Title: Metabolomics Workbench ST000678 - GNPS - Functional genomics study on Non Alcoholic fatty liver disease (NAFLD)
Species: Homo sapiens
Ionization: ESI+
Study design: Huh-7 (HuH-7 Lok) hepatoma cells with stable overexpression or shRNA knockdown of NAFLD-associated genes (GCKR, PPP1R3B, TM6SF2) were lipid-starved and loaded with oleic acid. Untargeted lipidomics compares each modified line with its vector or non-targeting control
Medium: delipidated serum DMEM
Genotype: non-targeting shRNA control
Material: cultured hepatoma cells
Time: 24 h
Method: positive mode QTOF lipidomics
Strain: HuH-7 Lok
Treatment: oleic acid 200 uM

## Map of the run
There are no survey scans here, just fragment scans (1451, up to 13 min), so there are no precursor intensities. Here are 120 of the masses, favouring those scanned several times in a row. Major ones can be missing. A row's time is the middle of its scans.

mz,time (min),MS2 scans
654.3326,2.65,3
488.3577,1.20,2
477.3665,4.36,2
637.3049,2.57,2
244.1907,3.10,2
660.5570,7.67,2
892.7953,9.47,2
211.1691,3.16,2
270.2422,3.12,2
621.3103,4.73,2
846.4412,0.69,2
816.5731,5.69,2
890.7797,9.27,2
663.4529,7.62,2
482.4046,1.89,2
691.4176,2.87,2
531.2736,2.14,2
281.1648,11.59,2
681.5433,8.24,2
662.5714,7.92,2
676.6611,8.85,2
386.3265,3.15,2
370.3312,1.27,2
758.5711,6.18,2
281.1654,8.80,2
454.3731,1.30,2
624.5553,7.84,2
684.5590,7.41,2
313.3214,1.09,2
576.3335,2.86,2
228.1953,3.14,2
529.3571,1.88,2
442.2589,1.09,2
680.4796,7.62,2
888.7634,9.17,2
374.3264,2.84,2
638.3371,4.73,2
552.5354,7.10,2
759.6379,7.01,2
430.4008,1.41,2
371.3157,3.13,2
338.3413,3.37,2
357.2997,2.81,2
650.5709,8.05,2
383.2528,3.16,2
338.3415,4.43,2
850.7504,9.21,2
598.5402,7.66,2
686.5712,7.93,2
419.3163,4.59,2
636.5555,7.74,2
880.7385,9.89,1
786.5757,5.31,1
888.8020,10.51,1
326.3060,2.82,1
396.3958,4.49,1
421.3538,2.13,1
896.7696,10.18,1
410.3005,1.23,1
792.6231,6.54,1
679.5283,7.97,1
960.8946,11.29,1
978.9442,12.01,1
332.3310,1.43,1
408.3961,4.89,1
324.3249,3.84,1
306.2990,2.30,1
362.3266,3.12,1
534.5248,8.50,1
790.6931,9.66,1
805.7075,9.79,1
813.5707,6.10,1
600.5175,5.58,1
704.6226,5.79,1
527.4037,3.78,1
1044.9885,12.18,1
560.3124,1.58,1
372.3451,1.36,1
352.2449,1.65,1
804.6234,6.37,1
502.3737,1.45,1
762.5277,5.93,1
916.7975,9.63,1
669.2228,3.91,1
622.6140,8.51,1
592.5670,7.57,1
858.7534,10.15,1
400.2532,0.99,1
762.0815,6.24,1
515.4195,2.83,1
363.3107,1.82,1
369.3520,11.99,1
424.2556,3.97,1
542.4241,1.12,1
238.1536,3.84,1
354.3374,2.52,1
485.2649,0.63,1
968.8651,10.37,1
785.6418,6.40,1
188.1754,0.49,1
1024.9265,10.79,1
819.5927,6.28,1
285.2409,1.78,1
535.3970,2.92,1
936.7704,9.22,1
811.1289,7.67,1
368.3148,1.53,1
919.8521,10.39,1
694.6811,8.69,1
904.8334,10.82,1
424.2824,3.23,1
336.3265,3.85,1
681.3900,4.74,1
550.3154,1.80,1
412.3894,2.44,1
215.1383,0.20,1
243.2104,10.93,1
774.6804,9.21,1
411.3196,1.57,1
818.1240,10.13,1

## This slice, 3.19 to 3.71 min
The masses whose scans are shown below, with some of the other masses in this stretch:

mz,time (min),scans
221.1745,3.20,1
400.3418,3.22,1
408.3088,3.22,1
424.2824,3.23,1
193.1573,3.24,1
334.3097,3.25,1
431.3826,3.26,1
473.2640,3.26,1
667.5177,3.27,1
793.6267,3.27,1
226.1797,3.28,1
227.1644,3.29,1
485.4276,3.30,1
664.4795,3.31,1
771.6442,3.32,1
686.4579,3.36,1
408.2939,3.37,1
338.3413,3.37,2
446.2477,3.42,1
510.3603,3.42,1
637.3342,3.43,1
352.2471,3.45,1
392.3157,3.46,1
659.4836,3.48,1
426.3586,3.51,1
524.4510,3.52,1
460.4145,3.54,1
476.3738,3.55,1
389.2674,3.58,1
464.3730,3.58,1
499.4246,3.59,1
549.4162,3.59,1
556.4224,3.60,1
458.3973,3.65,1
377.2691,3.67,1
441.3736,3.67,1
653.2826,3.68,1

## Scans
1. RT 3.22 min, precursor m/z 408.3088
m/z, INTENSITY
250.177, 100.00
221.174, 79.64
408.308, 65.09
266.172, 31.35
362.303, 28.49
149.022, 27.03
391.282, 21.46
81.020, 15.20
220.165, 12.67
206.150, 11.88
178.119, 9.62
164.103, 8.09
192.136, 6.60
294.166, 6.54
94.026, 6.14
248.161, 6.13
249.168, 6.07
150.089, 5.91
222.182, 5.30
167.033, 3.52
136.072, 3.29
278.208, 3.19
Tentative composition C24H42NO4+. This scan alone may not settle the call. (p = 0.74).
Assigned peaks:
- 149.022 = C8H5O3+
- 221.174 = C11H25O4+
- 362.303 = C23H40NO2+ (CH2O2 lost)
- 391.282 = C24H39O4+ (NH3 lost)
- 408.308 = precursor

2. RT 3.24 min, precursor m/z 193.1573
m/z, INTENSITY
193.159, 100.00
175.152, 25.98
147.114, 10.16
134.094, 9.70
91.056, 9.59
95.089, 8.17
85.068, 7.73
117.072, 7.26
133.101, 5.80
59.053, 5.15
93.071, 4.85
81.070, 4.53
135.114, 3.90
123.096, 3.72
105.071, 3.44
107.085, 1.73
Composition C13H21O+; not identified further. This scan alone may not settle the call.

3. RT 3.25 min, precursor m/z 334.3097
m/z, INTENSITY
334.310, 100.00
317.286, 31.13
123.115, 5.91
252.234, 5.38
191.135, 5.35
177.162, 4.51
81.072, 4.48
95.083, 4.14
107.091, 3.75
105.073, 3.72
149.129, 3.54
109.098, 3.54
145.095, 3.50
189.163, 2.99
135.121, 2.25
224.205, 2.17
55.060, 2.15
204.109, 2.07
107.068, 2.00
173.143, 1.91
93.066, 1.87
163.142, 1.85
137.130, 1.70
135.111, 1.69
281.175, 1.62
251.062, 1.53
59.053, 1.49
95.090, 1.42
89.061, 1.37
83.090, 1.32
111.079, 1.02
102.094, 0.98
Composition C22H40NO+; not identified further.

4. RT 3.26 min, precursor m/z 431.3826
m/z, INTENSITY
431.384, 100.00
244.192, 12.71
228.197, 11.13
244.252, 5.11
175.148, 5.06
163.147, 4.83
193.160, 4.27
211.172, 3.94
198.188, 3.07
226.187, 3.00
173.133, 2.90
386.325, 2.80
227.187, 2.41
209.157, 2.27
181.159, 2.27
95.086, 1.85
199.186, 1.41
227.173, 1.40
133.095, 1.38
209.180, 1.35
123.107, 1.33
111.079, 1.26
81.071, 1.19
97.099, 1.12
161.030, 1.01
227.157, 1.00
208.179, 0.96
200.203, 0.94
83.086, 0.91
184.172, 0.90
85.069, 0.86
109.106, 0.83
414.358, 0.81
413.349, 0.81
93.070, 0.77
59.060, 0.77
Losses from the precursor: C2H7N to 386.325. Small ions: 173.133 C13H17+, 95.086 C7H11+, 93.070 C7H9+, 83.086 C6H11+, 59.060 C2H7N2+. Formula candidates: C24H51N2O4+, score 0.21; C20H47N8O2+, score 0.09. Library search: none.

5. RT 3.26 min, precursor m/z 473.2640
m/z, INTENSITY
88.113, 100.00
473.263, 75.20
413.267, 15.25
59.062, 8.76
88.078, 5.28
Small ions: 88.113 C5H14N+. Formula candidates: C26H37N2O6+, score 0.17. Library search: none.

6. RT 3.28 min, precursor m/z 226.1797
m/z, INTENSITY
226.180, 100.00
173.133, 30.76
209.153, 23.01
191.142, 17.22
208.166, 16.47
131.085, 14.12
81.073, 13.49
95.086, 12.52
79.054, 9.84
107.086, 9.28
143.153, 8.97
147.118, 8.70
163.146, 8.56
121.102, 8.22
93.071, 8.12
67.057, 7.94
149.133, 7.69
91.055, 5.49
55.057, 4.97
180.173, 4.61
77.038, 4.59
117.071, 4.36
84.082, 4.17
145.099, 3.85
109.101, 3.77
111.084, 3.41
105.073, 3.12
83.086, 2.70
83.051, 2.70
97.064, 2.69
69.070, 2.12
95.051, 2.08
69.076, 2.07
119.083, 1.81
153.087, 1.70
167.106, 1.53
Composition C13H24NO2+; not identified further. (p = 1.00).
Assigned peaks:
- 69.070 = C5H9+
- 77.038 = C6H5+
- 79.054 = C6H7+
- 83.086 = C6H11+
- 84.082 = C5H10N+
- 91.055 = C7H7+
- 93.071 = C7H9+
- 95.086 = C7H11+
- 97.064 = C6H9O+
- 107.086 = C8H11+
- 109.101 = C8H13+
- 117.071 = C9H9+
- 121.102 = C9H13+
- 131.085 = C10H11+
- 147.118 = C11H15+
- 149.133 = C11H17+ (C2H7NO2 lost)
- 167.106 = C10H15O2+ (C3H9N lost)
- 173.133 = C13H17+ (2 H2O + NH3 lost)
- 191.142 = C13H19O+ (H2O + NH3 lost)
- 209.153 = C13H21O2+ (NH3 lost)
- 226.180 = precursor

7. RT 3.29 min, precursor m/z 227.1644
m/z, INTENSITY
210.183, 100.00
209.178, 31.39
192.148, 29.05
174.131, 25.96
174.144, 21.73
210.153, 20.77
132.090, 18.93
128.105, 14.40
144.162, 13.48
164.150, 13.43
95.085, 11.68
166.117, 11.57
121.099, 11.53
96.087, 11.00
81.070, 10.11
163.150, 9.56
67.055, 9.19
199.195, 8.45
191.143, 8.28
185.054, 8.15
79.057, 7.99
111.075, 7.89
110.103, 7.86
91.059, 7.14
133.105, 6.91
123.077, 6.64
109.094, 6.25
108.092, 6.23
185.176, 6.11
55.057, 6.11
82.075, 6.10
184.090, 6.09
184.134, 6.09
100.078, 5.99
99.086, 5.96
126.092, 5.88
Tentative composition C13H23O3+. This scan alone may not settle the call. Much of the strong signal is not assigned to this ion.

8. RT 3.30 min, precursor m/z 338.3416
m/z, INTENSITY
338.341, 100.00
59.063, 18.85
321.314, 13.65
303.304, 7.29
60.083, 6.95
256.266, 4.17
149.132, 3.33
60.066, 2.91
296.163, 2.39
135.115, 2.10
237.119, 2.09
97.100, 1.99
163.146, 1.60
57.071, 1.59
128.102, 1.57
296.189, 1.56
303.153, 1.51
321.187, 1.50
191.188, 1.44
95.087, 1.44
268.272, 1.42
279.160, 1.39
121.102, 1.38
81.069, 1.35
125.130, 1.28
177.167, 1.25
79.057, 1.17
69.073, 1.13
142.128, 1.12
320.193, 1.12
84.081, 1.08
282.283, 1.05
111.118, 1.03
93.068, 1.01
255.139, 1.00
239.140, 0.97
Composition C22H44NO+; not identified further. This scan alone may not settle the call.

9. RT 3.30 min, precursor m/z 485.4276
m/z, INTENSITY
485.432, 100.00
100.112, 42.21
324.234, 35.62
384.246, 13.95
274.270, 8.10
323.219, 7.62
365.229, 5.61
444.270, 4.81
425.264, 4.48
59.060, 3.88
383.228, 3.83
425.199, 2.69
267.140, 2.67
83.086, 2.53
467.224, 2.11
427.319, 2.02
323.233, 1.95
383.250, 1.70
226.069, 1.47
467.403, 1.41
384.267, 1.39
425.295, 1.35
Small ions: 100.112 C6H14N+, 83.086 C6H11+, 59.060 C2H7N2+. No confident formula. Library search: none.

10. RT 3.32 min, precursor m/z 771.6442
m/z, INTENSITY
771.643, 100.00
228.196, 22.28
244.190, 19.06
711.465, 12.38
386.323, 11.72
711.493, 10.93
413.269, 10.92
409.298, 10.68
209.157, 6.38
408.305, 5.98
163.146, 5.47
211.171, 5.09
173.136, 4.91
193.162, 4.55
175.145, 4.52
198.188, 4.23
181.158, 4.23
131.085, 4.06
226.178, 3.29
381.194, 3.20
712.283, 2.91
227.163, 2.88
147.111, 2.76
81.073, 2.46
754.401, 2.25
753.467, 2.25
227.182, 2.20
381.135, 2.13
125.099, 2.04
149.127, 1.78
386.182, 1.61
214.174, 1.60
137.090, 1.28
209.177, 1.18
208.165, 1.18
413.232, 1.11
Possibly a dimer of the ion at 386.323. Small ions: 149.127 C6H17N2O2+, 131.085 C10H11+. No confident formula. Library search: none.

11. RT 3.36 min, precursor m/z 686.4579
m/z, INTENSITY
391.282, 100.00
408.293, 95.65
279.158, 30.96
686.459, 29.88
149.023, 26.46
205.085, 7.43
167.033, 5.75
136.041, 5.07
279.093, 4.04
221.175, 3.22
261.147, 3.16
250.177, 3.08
Tentative composition C40H64NO8+. This ion alone may not settle the call. (p = 0.53).
Assigned peaks:
- 149.023 = C8H5O3+
- 167.033 = C8H7O4+
- 205.085 = C12H13O3+
- 279.158 = C16H23O4+
- 391.282 = C24H39O4+
- 408.293 = C20H42NO7+
- 686.459 = precursor

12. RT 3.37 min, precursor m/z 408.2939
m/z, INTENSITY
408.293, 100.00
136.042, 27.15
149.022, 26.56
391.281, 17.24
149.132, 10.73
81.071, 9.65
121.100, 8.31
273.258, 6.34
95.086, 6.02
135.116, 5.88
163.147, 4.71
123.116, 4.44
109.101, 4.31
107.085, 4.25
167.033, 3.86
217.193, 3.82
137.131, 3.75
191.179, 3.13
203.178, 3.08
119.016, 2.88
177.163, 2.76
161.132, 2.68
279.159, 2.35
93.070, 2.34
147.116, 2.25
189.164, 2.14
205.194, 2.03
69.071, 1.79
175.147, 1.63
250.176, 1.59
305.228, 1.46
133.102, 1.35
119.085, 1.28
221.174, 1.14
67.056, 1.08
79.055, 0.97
Ion C24H42NO2S+, likely [M+H]+ of C24H41NO2S; structure open. (p = 0.74).
Ranked candidates for C24H41NO2S [M+H]+:
- COC(=O)C(CS)NCC=C(C)CCC=C(C)CCC=C(C)CCC=C(C)C (0.48)
- COC(=O)C(N)CSCC=C(C)CCC=C(C)CCC=C(C)CCC=C(C)C (0.05)
- COC(=O)C(N)CSC(C=C(C)CCC=C(C)C)CC=C(C)CCC=C(C)C (0.04)
- not listed (0.43)
Assigned peaks:
- 81.071 = C6H9+
- 93.070 = C7H9+
- 95.086 = C7H11+
- 107.085 = C8H11+
- 109.101 = C8H13+
- 119.016 = C4H7O2S+
- 119.085 = C9H11+
- 121.100 = C9H13+
- 123.116 = C9H15+
- 135.116 = C10H15+
- 136.042 = C4H10NO2S+
- 137.131 = C10H17+
- 147.116 = C11H15+
- 149.132 = C11H17+
- 161.132 = C12H17+
- 163.147 = C12H19+
- 175.147 = C13H19+
- 177.163 = C13H21+
- 189.164 = C14H21+
- 191.179 = C14H23+
- 203.178 = C15H23+
- 205.194 = C15H25+
- 273.258 = C20H33+
- 305.228 = C20H33S+
- 408.293 = precursor

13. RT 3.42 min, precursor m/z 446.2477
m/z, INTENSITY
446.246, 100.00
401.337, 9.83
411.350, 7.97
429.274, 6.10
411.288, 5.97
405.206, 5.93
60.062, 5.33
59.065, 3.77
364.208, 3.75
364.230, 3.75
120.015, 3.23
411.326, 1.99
Elutes with scan 12, and the two masses fit one molecule, C24H41NO2S, as [M+H]+ there and [M+K]+ here. The ion is then C24H41KNO2S+.

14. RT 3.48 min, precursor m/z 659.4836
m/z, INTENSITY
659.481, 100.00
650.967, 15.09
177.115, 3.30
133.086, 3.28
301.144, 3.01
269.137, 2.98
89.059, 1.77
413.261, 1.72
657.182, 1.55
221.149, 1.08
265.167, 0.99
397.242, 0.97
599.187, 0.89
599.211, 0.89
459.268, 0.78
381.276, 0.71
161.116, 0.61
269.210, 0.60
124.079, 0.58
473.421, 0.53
Small ions: 133.086 C6H13O3+, 89.059 C4H9O2+. Often a marker: 133.086 (polyethylene glycol unit); isomers are possible. No confident formula. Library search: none.

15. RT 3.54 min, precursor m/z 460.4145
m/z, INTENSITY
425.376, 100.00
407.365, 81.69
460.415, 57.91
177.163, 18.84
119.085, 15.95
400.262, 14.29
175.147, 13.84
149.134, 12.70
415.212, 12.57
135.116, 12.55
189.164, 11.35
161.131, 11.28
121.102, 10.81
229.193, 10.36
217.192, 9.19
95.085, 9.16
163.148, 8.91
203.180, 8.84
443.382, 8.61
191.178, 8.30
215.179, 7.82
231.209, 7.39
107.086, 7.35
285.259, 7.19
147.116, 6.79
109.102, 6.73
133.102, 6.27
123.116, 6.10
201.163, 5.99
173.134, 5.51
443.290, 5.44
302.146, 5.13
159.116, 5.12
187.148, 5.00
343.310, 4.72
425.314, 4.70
Ion C30H54NO2+, likely [M+NH4]+ of C30H50O2; structure open. (p = 0.94). Likely class: Prenol lipids.
Ranked candidates for C30H50O2 [M+NH4]+:
- diepoxysqualene, CC(=CCCC=C(C)CCC=C(C)CCC1OC1(C)C)CCC=C(C)CCC1OC1(C)C (0.20)
- CC(=CCCC=C(C)CCC1OC1(C)C)CCC=C(C)CCC=C(C)CCC1OC1(C)C (0.04)
- Lup-20(29)-ene-2alpha,3beta-diol, C=C(C)C1CCC2(C)CCC3(C)C(CCC4C5(C)CC(O)C(O)C(C)(C)C5CCC43C)C12 (0.03)
- not listed (0.73)
Assigned peaks:
- 95.085 = C7H11+
- 107.086 = C8H11+
- 109.102 = C8H13+
- 119.085 = C9H11+
- 121.102 = C9H13+
- 123.116 = C9H15+
- 135.116 = C10H15+
- 147.116 = C11H15+
- 159.116 = C12H15+
- 163.148 = C12H19+
- 177.163 = C13H21+
- 187.148 = C14H19+
- 189.164 = C14H21+
- 191.178 = C14H23+
- 201.163 = C15H21+
- 203.180 = C15H23+
- 215.179 = C16H23+
- 231.209 = C17H27+
- 285.259 = C21H33+
- 407.365 = C30H47+ (2 H2O + NH3 lost)
- 425.376 = C30H49O+ (H2O + NH3 lost)
- 460.415 = precursor

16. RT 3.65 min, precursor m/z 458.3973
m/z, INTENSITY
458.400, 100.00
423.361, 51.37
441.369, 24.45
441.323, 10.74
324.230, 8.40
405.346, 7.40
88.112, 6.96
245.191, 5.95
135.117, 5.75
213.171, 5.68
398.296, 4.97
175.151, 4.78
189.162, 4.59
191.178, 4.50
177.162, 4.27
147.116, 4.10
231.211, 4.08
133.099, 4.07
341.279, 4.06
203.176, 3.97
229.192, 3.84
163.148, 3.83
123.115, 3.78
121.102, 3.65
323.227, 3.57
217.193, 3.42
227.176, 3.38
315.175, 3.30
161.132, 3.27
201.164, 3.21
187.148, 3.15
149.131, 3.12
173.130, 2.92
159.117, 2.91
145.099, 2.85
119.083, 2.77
Composition C30H52NO2+; not identified further. (p = 0.99).
Assigned peaks:
- 88.112 = C5H14N+
- 121.102 = C9H13+
- 135.117 = C10H15+
- 147.116 = C11H15+
- 159.117 = C12H15+
- 161.132 = C12H17+
- 163.148 = C12H19+
- 187.148 = C14H19+
- 189.162 = C14H21+
- 201.164 = C15H21+
- 231.211 = C17H27+
- 245.191 = C17H25O+
- 423.361 = C30H47O+ (H2O + NH3 lost)
- 441.369 = C30H49O2+ (NH3 lost)
- 458.400 = precursor

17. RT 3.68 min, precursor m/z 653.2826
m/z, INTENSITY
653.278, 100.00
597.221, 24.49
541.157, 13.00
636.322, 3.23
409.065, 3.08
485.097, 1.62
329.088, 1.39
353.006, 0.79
Formula only (level 4): ion C36H40F3N2O6+; adduct uncertain.
Assigned peaks:
- 485.097 = C24H16F3N2O6+
- 541.157 = C28H24F3N2O6+
- 597.221 = C32H32F3N2O6+ (C4H8 lost)
- 653.278 = precursor

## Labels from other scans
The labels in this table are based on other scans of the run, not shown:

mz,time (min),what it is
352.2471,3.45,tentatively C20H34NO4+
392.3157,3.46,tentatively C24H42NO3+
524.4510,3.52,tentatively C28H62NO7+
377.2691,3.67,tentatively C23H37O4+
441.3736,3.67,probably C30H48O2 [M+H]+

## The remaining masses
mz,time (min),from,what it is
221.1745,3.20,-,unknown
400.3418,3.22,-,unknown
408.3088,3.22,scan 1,tentatively C24H42NO4+
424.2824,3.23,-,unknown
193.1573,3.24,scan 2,probably C13H21O+
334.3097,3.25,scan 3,probably C22H40NO+
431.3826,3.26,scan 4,unknown
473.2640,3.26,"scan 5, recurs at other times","unknown (perhaps background, or a peak's tail)"
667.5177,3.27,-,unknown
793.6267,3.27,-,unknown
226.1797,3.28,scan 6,C13H24NO2+
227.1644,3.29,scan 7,tentatively C13H23O3+ (the spectrum may be mixed)
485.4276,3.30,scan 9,unknown
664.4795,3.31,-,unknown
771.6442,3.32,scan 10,unknown
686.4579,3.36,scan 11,tentatively C40H64NO8+
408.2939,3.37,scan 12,probably C24H41NO2S [M+H]+
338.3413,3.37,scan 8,probably C22H44NO+
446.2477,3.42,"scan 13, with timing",probably [M+K]+ of the molecule that gives 408.2939 (C24H41NO2S)
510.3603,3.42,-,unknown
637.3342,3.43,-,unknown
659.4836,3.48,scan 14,unknown
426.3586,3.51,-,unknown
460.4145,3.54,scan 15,probably C30H50O2 [M+NH4]+
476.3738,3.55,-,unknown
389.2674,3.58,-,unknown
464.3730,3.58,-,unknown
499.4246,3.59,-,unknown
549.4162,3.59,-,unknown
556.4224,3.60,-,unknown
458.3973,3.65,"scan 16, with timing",probably [M+NH4]+ of the molecule that gives 441.3736 (C30H48O2)
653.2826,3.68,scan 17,C36H40F3N2O6+

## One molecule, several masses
- At 3.37 min, 2 masses probably come from one molecule, C24H41NO2S: 408.2939 [M+H]+ and 446.2477 [M+K]+.
- At 3.67 min, 2 masses probably come from one molecule, C30H48O2: 441.3736 [M+H]+ and 458.3973 [M+NH4]+.